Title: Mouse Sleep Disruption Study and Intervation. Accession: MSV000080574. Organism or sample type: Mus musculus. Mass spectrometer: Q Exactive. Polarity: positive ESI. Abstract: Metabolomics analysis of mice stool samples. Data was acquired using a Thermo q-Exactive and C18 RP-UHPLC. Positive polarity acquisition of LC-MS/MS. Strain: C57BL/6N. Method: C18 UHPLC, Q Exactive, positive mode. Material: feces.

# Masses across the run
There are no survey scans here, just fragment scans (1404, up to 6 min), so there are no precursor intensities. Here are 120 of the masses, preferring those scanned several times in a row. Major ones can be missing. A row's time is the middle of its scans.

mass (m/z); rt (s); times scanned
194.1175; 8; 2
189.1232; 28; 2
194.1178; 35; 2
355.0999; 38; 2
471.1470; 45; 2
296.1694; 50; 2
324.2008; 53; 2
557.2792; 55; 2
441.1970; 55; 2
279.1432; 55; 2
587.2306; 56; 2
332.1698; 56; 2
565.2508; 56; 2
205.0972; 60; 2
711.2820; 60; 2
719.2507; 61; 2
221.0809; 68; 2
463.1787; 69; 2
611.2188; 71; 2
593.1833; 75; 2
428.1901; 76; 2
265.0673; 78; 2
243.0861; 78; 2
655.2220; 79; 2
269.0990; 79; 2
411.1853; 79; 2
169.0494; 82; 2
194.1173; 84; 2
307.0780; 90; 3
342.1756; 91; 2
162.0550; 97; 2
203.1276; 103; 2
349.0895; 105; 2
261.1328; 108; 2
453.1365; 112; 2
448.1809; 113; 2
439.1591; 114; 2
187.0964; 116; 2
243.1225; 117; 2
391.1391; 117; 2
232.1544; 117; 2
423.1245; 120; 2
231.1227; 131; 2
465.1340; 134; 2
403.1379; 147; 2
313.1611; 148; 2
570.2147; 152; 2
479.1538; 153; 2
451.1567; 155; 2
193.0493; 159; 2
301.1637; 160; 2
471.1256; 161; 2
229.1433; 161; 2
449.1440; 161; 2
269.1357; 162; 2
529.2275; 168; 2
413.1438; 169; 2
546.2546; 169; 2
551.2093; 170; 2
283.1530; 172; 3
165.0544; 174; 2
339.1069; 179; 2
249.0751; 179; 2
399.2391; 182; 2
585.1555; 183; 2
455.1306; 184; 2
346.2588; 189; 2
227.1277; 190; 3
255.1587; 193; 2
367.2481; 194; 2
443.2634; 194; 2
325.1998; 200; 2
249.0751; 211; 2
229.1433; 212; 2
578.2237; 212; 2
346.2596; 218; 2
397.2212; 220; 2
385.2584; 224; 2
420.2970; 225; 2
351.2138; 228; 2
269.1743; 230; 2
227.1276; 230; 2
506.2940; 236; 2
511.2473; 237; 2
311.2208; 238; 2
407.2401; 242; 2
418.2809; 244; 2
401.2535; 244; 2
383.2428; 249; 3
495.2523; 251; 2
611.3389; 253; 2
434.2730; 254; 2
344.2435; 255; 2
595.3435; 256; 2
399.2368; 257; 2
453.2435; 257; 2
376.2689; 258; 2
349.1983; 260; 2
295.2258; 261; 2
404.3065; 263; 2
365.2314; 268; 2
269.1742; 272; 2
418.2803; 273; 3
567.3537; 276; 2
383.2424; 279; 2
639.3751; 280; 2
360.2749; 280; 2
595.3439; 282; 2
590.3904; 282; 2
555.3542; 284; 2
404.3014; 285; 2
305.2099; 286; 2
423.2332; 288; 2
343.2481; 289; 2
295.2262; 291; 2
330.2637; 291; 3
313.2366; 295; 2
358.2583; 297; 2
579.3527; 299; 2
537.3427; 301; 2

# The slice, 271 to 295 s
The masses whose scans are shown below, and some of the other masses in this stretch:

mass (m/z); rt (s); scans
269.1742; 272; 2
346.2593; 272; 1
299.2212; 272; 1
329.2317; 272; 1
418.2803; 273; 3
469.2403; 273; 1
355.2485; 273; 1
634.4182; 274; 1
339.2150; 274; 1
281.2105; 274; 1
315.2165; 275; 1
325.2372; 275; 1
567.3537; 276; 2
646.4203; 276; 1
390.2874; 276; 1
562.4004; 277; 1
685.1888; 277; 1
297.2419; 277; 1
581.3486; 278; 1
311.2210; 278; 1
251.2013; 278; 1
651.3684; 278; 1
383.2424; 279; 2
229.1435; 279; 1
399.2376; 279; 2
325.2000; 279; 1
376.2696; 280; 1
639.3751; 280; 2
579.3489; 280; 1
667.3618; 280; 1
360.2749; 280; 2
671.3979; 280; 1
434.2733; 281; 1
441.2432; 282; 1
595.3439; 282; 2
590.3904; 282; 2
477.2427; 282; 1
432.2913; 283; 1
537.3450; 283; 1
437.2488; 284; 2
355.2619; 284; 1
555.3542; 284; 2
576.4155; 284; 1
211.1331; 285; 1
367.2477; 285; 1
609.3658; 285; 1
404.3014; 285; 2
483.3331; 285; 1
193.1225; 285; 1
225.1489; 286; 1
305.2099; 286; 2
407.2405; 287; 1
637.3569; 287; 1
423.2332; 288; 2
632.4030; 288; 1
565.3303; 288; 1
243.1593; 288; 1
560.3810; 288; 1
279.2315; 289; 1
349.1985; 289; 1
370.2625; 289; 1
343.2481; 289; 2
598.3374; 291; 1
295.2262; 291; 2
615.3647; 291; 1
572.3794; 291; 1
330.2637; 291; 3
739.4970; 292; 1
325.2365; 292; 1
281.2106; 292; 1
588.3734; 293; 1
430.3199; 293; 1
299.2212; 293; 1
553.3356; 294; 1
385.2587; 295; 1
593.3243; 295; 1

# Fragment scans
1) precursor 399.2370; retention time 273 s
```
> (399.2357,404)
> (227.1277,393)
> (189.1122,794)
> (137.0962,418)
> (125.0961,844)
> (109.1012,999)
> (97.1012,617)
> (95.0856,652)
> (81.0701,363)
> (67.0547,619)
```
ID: Ranked ion formulas (unconfirmed): C21H35O7+ 0.90. Under C21H35O7+: fragments: 227.1277 C12H19O4+, 189.1122 C9H17O4+, 137.0962 C9H13O+, 125.0961 C8H13O+, 109.1012 C8H13+, 97.1012 C7H13+, 95.0856 C7H11+, 81.0701 C6H9+, 67.0547 C5H7+. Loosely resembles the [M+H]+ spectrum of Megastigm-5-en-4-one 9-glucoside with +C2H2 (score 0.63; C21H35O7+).

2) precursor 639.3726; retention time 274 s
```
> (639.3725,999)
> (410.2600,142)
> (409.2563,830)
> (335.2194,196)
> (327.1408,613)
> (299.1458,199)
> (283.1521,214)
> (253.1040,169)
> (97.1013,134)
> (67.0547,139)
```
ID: Low-mass fragments fit 97.1013 C7H13+, 67.0547 C5H7+.

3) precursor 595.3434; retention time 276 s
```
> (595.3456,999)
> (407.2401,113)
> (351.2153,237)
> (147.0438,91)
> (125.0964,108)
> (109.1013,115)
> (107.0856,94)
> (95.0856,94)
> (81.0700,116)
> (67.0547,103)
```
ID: Low-mass fragments fit 125.0964 C8H13O+, 109.1013 C8H13+, 107.0856 C8H11+, 95.0856 C7H11+, 81.0700 C6H9+, 67.0547 C5H7+. Ranked ion formulas (unconfirmed): C30H52NaO10+ 0.14.

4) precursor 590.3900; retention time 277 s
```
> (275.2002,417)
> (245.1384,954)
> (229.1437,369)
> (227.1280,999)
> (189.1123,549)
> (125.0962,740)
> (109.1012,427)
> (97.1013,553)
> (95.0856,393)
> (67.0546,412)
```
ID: Ranked ion formulas (unconfirmed): C30H56NO10+ 0.67. Under C30H56NO10+: fragment formulas: 275.2002 C18H27O2+, 245.1384 C12H21O5+, 229.1437 C12H21O4+, 227.1280 C12H19O4+, 189.1123 C9H17O4+, 125.0962 C8H13O+, 109.1012 C8H13+, 97.1013 C7H13+, 95.0856 C7H11+, 67.0546 C5H7+.

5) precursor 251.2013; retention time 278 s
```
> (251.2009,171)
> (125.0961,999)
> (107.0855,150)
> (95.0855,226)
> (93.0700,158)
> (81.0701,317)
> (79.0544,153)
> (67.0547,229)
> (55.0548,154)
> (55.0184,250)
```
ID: Composition C16H27O2+; not identified further. (p = 1.00).
Peak formulas, by exact mass:
  m/z 251.2009 C16H27O2+ (precursor)
  m/z 125.0961 C8H13O+
  m/z 107.0855 C8H11+
  m/z 95.0855 C7H11+
  m/z 93.0700 C7H9+
  m/z 81.0701 C6H9+
  m/z 79.0544 C6H7+
  m/z 67.0547 C5H7+
  m/z 55.0548 C4H7+
  m/z 55.0184 C3H3O+

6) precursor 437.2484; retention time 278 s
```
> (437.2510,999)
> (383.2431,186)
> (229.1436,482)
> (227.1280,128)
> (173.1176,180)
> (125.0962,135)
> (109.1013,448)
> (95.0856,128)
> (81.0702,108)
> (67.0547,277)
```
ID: Low-mass fragments fit 173.1176 C9H17O3+, 125.0962 C8H13O+, 109.1013 C8H13+, 95.0856 C7H11+, 81.0702 C6H9+, 67.0547 C5H7+. Ranked ion formulas (unconfirmed): C19H37N2O9+ 0.20.

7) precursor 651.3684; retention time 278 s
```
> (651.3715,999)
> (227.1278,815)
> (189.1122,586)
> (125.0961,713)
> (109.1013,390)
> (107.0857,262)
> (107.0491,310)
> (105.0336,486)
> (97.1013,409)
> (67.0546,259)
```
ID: Low-mass fragments fit 109.1013 C8H13+, 107.0857 C8H11+, 97.1013 C7H13+, 67.0546 C5H7+.

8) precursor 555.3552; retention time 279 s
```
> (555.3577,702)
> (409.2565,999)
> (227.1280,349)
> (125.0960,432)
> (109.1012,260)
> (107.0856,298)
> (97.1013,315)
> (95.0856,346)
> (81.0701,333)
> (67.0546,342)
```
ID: Low-mass fragments fit 109.1012 C8H13+, 107.0856 C8H11+, 97.1013 C7H13+, 95.0856 C7H11+, 81.0701 C6H9+, 67.0546 C5H7+. Ranked ion formulas (unconfirmed): C30H51O9+ 0.12.

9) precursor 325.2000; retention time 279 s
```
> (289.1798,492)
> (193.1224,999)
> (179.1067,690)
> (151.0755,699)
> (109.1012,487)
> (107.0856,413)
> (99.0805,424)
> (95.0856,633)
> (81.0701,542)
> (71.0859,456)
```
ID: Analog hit: FA 18:3;O2 | [M+H-H2O]+ | delta +31.9898 | +O2. That gives C18H29O5+. The formula is firmer than the structure.
Peak formulas, by exact mass:
  m/z 179.1067 C11H15O2+
  m/z 151.0755 C9H11O2+
  m/z 109.1012 C8H13+
  m/z 107.0856 C8H11+
  m/z 95.0856 C7H11+
  m/z 81.0701 C6H9+

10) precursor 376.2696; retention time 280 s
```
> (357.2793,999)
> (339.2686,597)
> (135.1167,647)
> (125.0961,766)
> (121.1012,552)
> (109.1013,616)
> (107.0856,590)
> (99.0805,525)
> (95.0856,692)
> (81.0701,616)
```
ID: Tentative composition C19H38NO6+. Another ion of the same compound would help confirm this. (p = 0.63).
Peak formulas, by exact mass:
  m/z 135.1167 C10H15+
  m/z 125.0961 C8H13O+
  m/z 121.1012 C9H13+
  m/z 109.1013 C8H13+
  m/z 107.0856 C8H11+
  m/z 99.0805 C6H11O+
  m/z 95.0856 C7H11+
  m/z 81.0701 C6H9+

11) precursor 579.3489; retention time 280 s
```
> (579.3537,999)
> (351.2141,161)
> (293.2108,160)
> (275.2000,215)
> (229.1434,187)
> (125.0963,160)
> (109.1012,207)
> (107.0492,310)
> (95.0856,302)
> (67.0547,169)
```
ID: Tentative composition C30H52NaO9+. Another ion of the same compound would help confirm this. (p = 0.58).
Peak formulas, by exact mass:
  m/z 579.3537 C30H52NaO9+ (precursor)
  m/z 351.2141 C18H32NaO5+
  m/z 293.2108 C18H29O3+
  m/z 275.2000 C18H27O2+
  m/z 229.1434 C12H21O4+
  m/z 125.0963 C8H13O+
  m/z 109.1012 C8H13+
  m/z 107.0492 C7H7O+
  m/z 95.0856 C7H11+
  m/z 67.0547 C5H7+

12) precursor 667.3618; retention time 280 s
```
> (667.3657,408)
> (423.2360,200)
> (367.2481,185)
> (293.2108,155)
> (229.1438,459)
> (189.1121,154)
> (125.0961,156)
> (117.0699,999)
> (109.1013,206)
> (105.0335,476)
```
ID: Low-mass fragments fit 117.0699 C9H9+, 109.1013 C8H13+. Ranked ion formulas (unconfirmed): C42H51O7+ 0.32.

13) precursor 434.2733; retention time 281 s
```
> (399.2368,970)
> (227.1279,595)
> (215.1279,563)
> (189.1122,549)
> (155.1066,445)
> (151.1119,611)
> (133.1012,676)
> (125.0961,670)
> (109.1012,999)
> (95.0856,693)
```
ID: Tentative composition C21H40NO8+. (p = 0.56).
Peak formulas, by exact mass:
  m/z 399.2368 C21H35O7+ loss of H2O + NH3
  m/z 227.1279 C12H19O4+
  m/z 215.1279 C11H19O4+
  m/z 189.1122 C9H17O4+
  m/z 155.1066 C9H15O2+
  m/z 151.1119 C10H15O+
  m/z 133.1012 C10H13+
  m/z 125.0961 C8H13O+
  m/z 109.1012 C8H13+
  m/z 95.0856 C7H11+

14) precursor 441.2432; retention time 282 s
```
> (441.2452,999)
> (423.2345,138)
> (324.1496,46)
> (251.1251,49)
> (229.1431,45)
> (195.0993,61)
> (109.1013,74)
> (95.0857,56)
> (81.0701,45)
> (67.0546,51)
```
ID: Neutral losses: H2O to 423.2345. Low-mass fragments fit 109.1013 C8H13+, 95.0857 C7H11+, 81.0701 C6H9+, 67.0546 C5H7+.

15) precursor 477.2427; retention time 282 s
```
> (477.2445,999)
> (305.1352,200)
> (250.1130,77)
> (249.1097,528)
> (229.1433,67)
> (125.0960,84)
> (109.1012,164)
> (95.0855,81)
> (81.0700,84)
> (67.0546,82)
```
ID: Tentative composition C24H38NaO8+. Another ion of the same compound would help confirm this. (p = 0.62).
Peak formulas, by exact mass:
  m/z 477.2445 C24H38NaO8+ (precursor)
  m/z 305.1352 C15H22NaO5+
  m/z 249.1097 C12H18NaO4+
  m/z 229.1433 C12H21O4+
  m/z 125.0960 C8H13O+
  m/z 109.1012 C8H13+
  m/z 95.0855 C7H11+
  m/z 81.0700 C6H9+
  m/z 67.0546 C5H7+

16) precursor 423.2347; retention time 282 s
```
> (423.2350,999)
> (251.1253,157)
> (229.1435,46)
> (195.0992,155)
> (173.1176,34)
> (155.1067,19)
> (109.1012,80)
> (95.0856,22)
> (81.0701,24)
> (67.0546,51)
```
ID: Ion C21H36NaO7+, likely [M+Na]+ of C21H36O7; structure open. (p = 0.84). Likely class: Glycerolipids.
Peak formulas, by exact mass:
  m/z 423.2350 C21H36NaO7+ (precursor)
  m/z 251.1253 C12H20NaO4+
  m/z 229.1435 C12H21O4+
  m/z 195.0992 C9H16NaO3+
  m/z 173.1176 C9H17O3+
  m/z 155.1067 C9H15O2+
  m/z 109.1012 C8H13+
  m/z 95.0856 C7H11+
  m/z 81.0701 C6H9+
  m/z 67.0546 C5H7+

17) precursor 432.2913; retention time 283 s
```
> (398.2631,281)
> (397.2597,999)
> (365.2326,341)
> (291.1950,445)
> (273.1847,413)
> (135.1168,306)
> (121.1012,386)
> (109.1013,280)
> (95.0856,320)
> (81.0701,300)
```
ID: Low-mass fragments fit 135.1168 C10H15+, 121.1012 C9H13+, 109.1013 C8H13+, 95.0856 C7H11+, 81.0701 C6H9+.

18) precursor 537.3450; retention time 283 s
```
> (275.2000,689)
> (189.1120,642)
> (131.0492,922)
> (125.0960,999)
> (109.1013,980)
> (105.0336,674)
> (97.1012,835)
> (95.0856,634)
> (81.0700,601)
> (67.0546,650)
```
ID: Low-mass fragments fit 109.1013 C8H13+, 97.1012 C7H13+, 95.0856 C7H11+, 81.0700 C6H9+, 67.0546 C5H7+. Ranked ion formulas (unconfirmed): C29H50N2O5P+ 0.13.

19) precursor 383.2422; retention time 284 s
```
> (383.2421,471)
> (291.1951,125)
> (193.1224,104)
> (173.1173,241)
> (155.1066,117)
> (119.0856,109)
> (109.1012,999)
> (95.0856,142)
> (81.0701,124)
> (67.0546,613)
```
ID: Tentative composition C21H35O6+. A better scan would help confirm this. (p = 0.76).
Peak formulas, by exact mass:
  m/z 383.2421 C21H35O6+ (precursor)
  m/z 291.1951 C18H27O3+ loss of C3H8O3
  m/z 193.1224 C12H17O2+
  m/z 173.1173 C9H17O3+
  m/z 155.1066 C9H15O2+
  m/z 119.0856 C9H11+
  m/z 109.1012 C8H13+
  m/z 95.0856 C7H11+
  m/z 81.0701 C6H9+
  m/z 67.0546 C5H7+

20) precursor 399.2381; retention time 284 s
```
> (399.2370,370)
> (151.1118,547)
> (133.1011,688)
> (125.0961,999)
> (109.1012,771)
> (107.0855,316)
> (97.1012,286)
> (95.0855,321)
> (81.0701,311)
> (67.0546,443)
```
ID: Ranked ion formulas (unconfirmed): C21H35O7+ 0.74. Under C21H35O7+: peaks explained: 151.1118 C10H15O+, 133.1011 C10H13+, 125.0961 C8H13O+, 109.1012 C8H13+, 107.0855 C8H11+, 97.1012 C7H13+, 95.0855 C7H11+, 81.0701 C6H9+, 67.0546 C5H7+. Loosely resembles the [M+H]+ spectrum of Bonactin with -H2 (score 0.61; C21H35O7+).

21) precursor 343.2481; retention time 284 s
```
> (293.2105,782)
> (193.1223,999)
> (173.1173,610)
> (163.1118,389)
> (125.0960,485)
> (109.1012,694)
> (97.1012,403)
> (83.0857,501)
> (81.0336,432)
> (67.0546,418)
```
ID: Composition C19H35O5+; not identified further. (p = 1.00). Likely class: Fatty Acyls.
Peak formulas, by exact mass:
  m/z 293.2105 C18H29O3+
  m/z 173.1173 C9H17O3+
  m/z 163.1118 C11H15O+
  m/z 125.0960 C8H13O+
  m/z 109.1012 C8H13+
  m/z 97.1012 C7H13+
  m/z 83.0857 C6H11+
  m/z 81.0336 C5H5O+
  m/z 67.0546 C5H7+

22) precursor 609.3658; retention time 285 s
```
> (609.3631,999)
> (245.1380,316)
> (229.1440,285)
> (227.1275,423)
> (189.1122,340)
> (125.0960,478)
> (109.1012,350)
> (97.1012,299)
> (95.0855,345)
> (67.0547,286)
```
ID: Low-mass fragments fit 109.1012 C8H13+, 97.1012 C7H13+, 95.0855 C7H11+, 67.0547 C5H7+. Ranked ion formulas (unconfirmed): C33H53O10+ 0.12.

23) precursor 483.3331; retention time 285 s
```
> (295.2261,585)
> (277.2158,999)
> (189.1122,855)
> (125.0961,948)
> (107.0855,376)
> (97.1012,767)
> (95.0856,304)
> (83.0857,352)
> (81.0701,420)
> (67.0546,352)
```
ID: Low-mass fragments fit 107.0855 C8H11+, 97.1012 C7H13+, 95.0856 C7H11+, 83.0857 C6H11+, 81.0701 C6H9+, 67.0546 C5H7+. Ranked ion formulas (unconfirmed): C27H47O7+ 0.33.

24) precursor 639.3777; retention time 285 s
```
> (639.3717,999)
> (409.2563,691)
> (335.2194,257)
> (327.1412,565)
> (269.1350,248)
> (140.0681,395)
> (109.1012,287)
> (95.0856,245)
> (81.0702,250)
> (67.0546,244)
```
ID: Low-mass fragments fit 109.1012 C8H13+, 95.0856 C7H11+, 81.0702 C6H9+, 67.0546 C5H7+.

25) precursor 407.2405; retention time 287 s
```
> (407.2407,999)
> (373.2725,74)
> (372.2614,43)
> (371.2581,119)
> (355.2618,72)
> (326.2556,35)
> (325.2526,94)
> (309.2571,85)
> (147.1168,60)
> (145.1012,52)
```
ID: Low-mass fragments fit 147.1168 C11H15+, 145.1012 C11H13+.

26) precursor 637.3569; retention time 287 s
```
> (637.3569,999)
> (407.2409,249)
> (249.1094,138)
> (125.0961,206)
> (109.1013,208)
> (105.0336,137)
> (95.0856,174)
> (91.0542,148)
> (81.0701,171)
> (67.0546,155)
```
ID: Ranked ion formulas (unconfirmed): C34H53O11+ 0.53. If right, neutral C34H52O11, [M+H]+. Under C34H53O11+: assigned ions: 407.2409 C23H35O6+, 125.0961 C8H13O+, 109.1013 C8H13+, 105.0336 C7H5O+, 95.0856 C7H11+, 91.0542 C7H7+, 81.0701 C6H9+, 67.0546 C5H7+.

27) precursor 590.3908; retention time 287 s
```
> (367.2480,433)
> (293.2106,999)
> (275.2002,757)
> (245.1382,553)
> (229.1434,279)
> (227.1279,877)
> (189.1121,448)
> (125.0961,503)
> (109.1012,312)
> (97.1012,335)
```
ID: Low-mass fragments fit 109.1012 C8H13+, 97.1012 C7H13+. Ranked ion formulas (unconfirmed): C30H56NO10+ 0.35.

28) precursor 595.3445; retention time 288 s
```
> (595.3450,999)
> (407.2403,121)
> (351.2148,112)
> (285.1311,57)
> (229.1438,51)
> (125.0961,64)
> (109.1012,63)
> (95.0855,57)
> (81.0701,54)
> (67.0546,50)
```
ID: Low-mass fragments fit 109.1012 C8H13+, 95.0855 C7H11+, 81.0701 C6H9+, 67.0546 C5H7+. Ranked ion formulas (unconfirmed): C30H52NaO10+ 0.19.

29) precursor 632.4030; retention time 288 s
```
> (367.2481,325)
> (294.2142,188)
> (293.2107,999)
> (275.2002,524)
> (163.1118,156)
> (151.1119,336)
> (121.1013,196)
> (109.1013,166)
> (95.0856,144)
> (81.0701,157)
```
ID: Low-mass fragments fit 163.1118 C11H15O+, 151.1119 C10H15O+, 121.1013 C9H13+, 109.1013 C8H13+, 95.0856 C7H11+, 81.0701 C6H9+.

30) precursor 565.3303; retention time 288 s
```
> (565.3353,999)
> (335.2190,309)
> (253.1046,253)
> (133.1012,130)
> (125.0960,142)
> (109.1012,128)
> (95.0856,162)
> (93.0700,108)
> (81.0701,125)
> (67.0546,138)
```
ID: Low-mass fragments fit 133.1012 C10H13+, 109.1012 C8H13+, 95.0856 C7H11+, 93.0700 C7H9+, 81.0701 C6H9+, 67.0546 C5H7+.

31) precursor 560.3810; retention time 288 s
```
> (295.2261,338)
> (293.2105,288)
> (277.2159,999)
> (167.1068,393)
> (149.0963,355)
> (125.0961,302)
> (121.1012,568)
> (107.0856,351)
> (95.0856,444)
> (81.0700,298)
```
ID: Low-mass fragments fit 149.0963 C10H13O+, 125.0961 C8H13O+, 121.1012 C9H13+, 107.0856 C8H11+, 95.0856 C7H11+, 81.0700 C6H9+. Ranked ion formulas (unconfirmed): C29H54NO9+ 0.24.

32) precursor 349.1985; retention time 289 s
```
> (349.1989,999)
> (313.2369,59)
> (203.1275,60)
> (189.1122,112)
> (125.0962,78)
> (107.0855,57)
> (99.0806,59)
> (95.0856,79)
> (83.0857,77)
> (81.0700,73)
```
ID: Tentative composition C20H29O5+. This spectrum alone may not be enough to confirm it. (p = 0.57).
Peak formulas, by exact mass:
  m/z 349.1989 C20H29O5+ (precursor)
  m/z 203.1275 C10H19O4+
  m/z 189.1122 C9H17O4+
  m/z 125.0962 C8H13O+
  m/z 107.0855 C8H11+
  m/z 99.0806 C6H11O+
  m/z 95.0856 C7H11+
  m/z 83.0857 C6H11+
  m/z 81.0700 C6H9+

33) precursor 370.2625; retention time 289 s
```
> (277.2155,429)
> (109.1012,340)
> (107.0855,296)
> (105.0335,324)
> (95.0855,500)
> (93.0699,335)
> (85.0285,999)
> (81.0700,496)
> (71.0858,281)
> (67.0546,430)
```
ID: Low-mass fragments fit 109.1012 C8H13+, 107.0855 C8H11+, 95.0855 C7H11+, 93.0699 C7H9+, 85.0285 C4H5O2+, 81.0700 C6H9+, 71.0858 C5H11+, 67.0546 C5H7+.

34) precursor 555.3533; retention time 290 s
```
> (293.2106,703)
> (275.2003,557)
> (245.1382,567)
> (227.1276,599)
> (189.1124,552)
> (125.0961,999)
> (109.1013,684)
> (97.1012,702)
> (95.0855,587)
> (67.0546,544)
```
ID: Tentative composition C30H51O9+. (p = 0.78).
Peak formulas, by exact mass:
  m/z 293.2106 C18H29O3+
  m/z 275.2003 C18H27O2+
  m/z 245.1382 C12H21O5+
  m/z 227.1276 C12H19O4+
  m/z 189.1124 C9H17O4+
  m/z 125.0961 C8H13O+
  m/z 109.1013 C8H13+
  m/z 97.1012 C7H13+
  m/z 95.0855 C7H11+
  m/z 67.0546 C5H7+

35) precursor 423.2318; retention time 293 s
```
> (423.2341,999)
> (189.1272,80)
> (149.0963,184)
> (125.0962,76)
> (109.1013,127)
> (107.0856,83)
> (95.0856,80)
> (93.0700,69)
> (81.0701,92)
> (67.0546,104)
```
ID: Low-mass fragments fit 149.0963 C10H13O+, 125.0962 C8H13O+, 109.1013 C8H13+, 107.0856 C8H11+, 95.0856 C7H11+, 93.0700 C7H9+, 81.0701 C6H9+, 67.0546 C5H7+.

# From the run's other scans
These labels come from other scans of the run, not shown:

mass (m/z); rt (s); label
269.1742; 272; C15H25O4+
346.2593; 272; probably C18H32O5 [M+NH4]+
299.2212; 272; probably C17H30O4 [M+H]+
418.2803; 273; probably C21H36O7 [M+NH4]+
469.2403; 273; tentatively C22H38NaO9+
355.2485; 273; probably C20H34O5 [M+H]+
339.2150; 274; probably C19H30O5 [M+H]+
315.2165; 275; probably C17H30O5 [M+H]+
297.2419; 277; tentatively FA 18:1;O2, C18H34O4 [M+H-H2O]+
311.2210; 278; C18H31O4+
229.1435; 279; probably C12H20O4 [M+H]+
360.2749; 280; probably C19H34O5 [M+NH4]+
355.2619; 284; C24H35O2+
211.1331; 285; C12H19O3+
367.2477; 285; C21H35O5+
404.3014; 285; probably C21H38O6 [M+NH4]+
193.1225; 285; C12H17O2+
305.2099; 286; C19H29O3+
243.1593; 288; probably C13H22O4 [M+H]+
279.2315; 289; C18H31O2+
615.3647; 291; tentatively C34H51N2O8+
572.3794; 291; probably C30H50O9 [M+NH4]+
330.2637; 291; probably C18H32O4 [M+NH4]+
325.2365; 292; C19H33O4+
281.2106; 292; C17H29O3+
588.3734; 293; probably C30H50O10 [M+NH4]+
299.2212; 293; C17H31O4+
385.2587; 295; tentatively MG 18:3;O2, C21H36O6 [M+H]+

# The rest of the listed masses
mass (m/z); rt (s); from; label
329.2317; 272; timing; probably [M+H]+ of the molecule that gives 346.2593 (C18H32O5)
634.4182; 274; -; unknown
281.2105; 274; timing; probably [M+H-H2O]+ of the molecule that gives 299.2212 (C17H30O4)
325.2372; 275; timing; probably [M+H-H2O]+ of the molecule that gives 360.2749 (C19H34O5)
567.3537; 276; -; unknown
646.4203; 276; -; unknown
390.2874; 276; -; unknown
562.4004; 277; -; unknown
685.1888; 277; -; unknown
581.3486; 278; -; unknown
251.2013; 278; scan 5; C16H27O2+
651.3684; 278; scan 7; unknown
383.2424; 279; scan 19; tentatively C21H35O6+
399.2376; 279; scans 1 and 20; unknown
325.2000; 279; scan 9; C18H29O5+
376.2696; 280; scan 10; tentatively C19H38NO6+
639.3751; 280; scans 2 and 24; unknown
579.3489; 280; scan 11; tentatively C30H52NaO9+
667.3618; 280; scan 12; unknown
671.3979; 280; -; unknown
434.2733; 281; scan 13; tentatively C21H40NO8+
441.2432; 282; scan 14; unknown
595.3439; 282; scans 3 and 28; unknown
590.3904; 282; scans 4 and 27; unknown
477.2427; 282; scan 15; tentatively C24H38NaO8+
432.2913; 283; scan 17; unknown
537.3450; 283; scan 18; unknown
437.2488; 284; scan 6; unknown
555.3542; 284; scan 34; tentatively C30H51O9+
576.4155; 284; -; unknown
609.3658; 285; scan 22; unknown
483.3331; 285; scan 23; unknown
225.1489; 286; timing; probably [M+H-H2O]+ of the molecule that gives 243.1593 (C13H22O4)
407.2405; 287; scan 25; unknown
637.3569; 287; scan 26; unknown
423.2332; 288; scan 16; probably C21H36O7 [M+Na]+
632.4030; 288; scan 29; unknown
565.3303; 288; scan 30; unknown
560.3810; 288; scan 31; unknown
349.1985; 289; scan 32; tentatively C20H29O5+
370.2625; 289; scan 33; unknown
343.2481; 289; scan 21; C19H35O5+
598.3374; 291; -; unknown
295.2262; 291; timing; probably [M+H-H2O]+ of the molecule that gives 330.2637 (C18H32O4)
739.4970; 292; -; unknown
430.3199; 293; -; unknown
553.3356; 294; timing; probably [M+H-H2O]+ of the molecule that gives 588.3734 (C30H50O10)
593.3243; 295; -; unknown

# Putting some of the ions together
- At 272 s, 2 masses probably come from one molecule, C18H32O5: 346.2593 [M+NH4]+ and 329.2317 [M+H]+.
- At 272 s, 2 masses probably come from one molecule, C17H30O4: 299.2212 [M+H]+ and 281.2105 [M+H-H2O]+.
- At 280 s, 2 masses probably come from one molecule, C19H34O5: 360.2749 [M+NH4]+ and 325.2372 [M+H-H2O]+.
- At 288 s, 2 masses probably come from one molecule, C13H22O4: 243.1593 [M+H]+ and 225.1489 [M+H-H2O]+.
- At 291 s, 2 masses probably come from one molecule, C18H32O4: 330.2637 [M+NH4]+ and 295.2262 [M+H-H2O]+.
- At 293 s, 2 masses probably come from one molecule, C30H50O10: 588.3734 [M+NH4]+ and 553.3356 [M+H-H2O]+.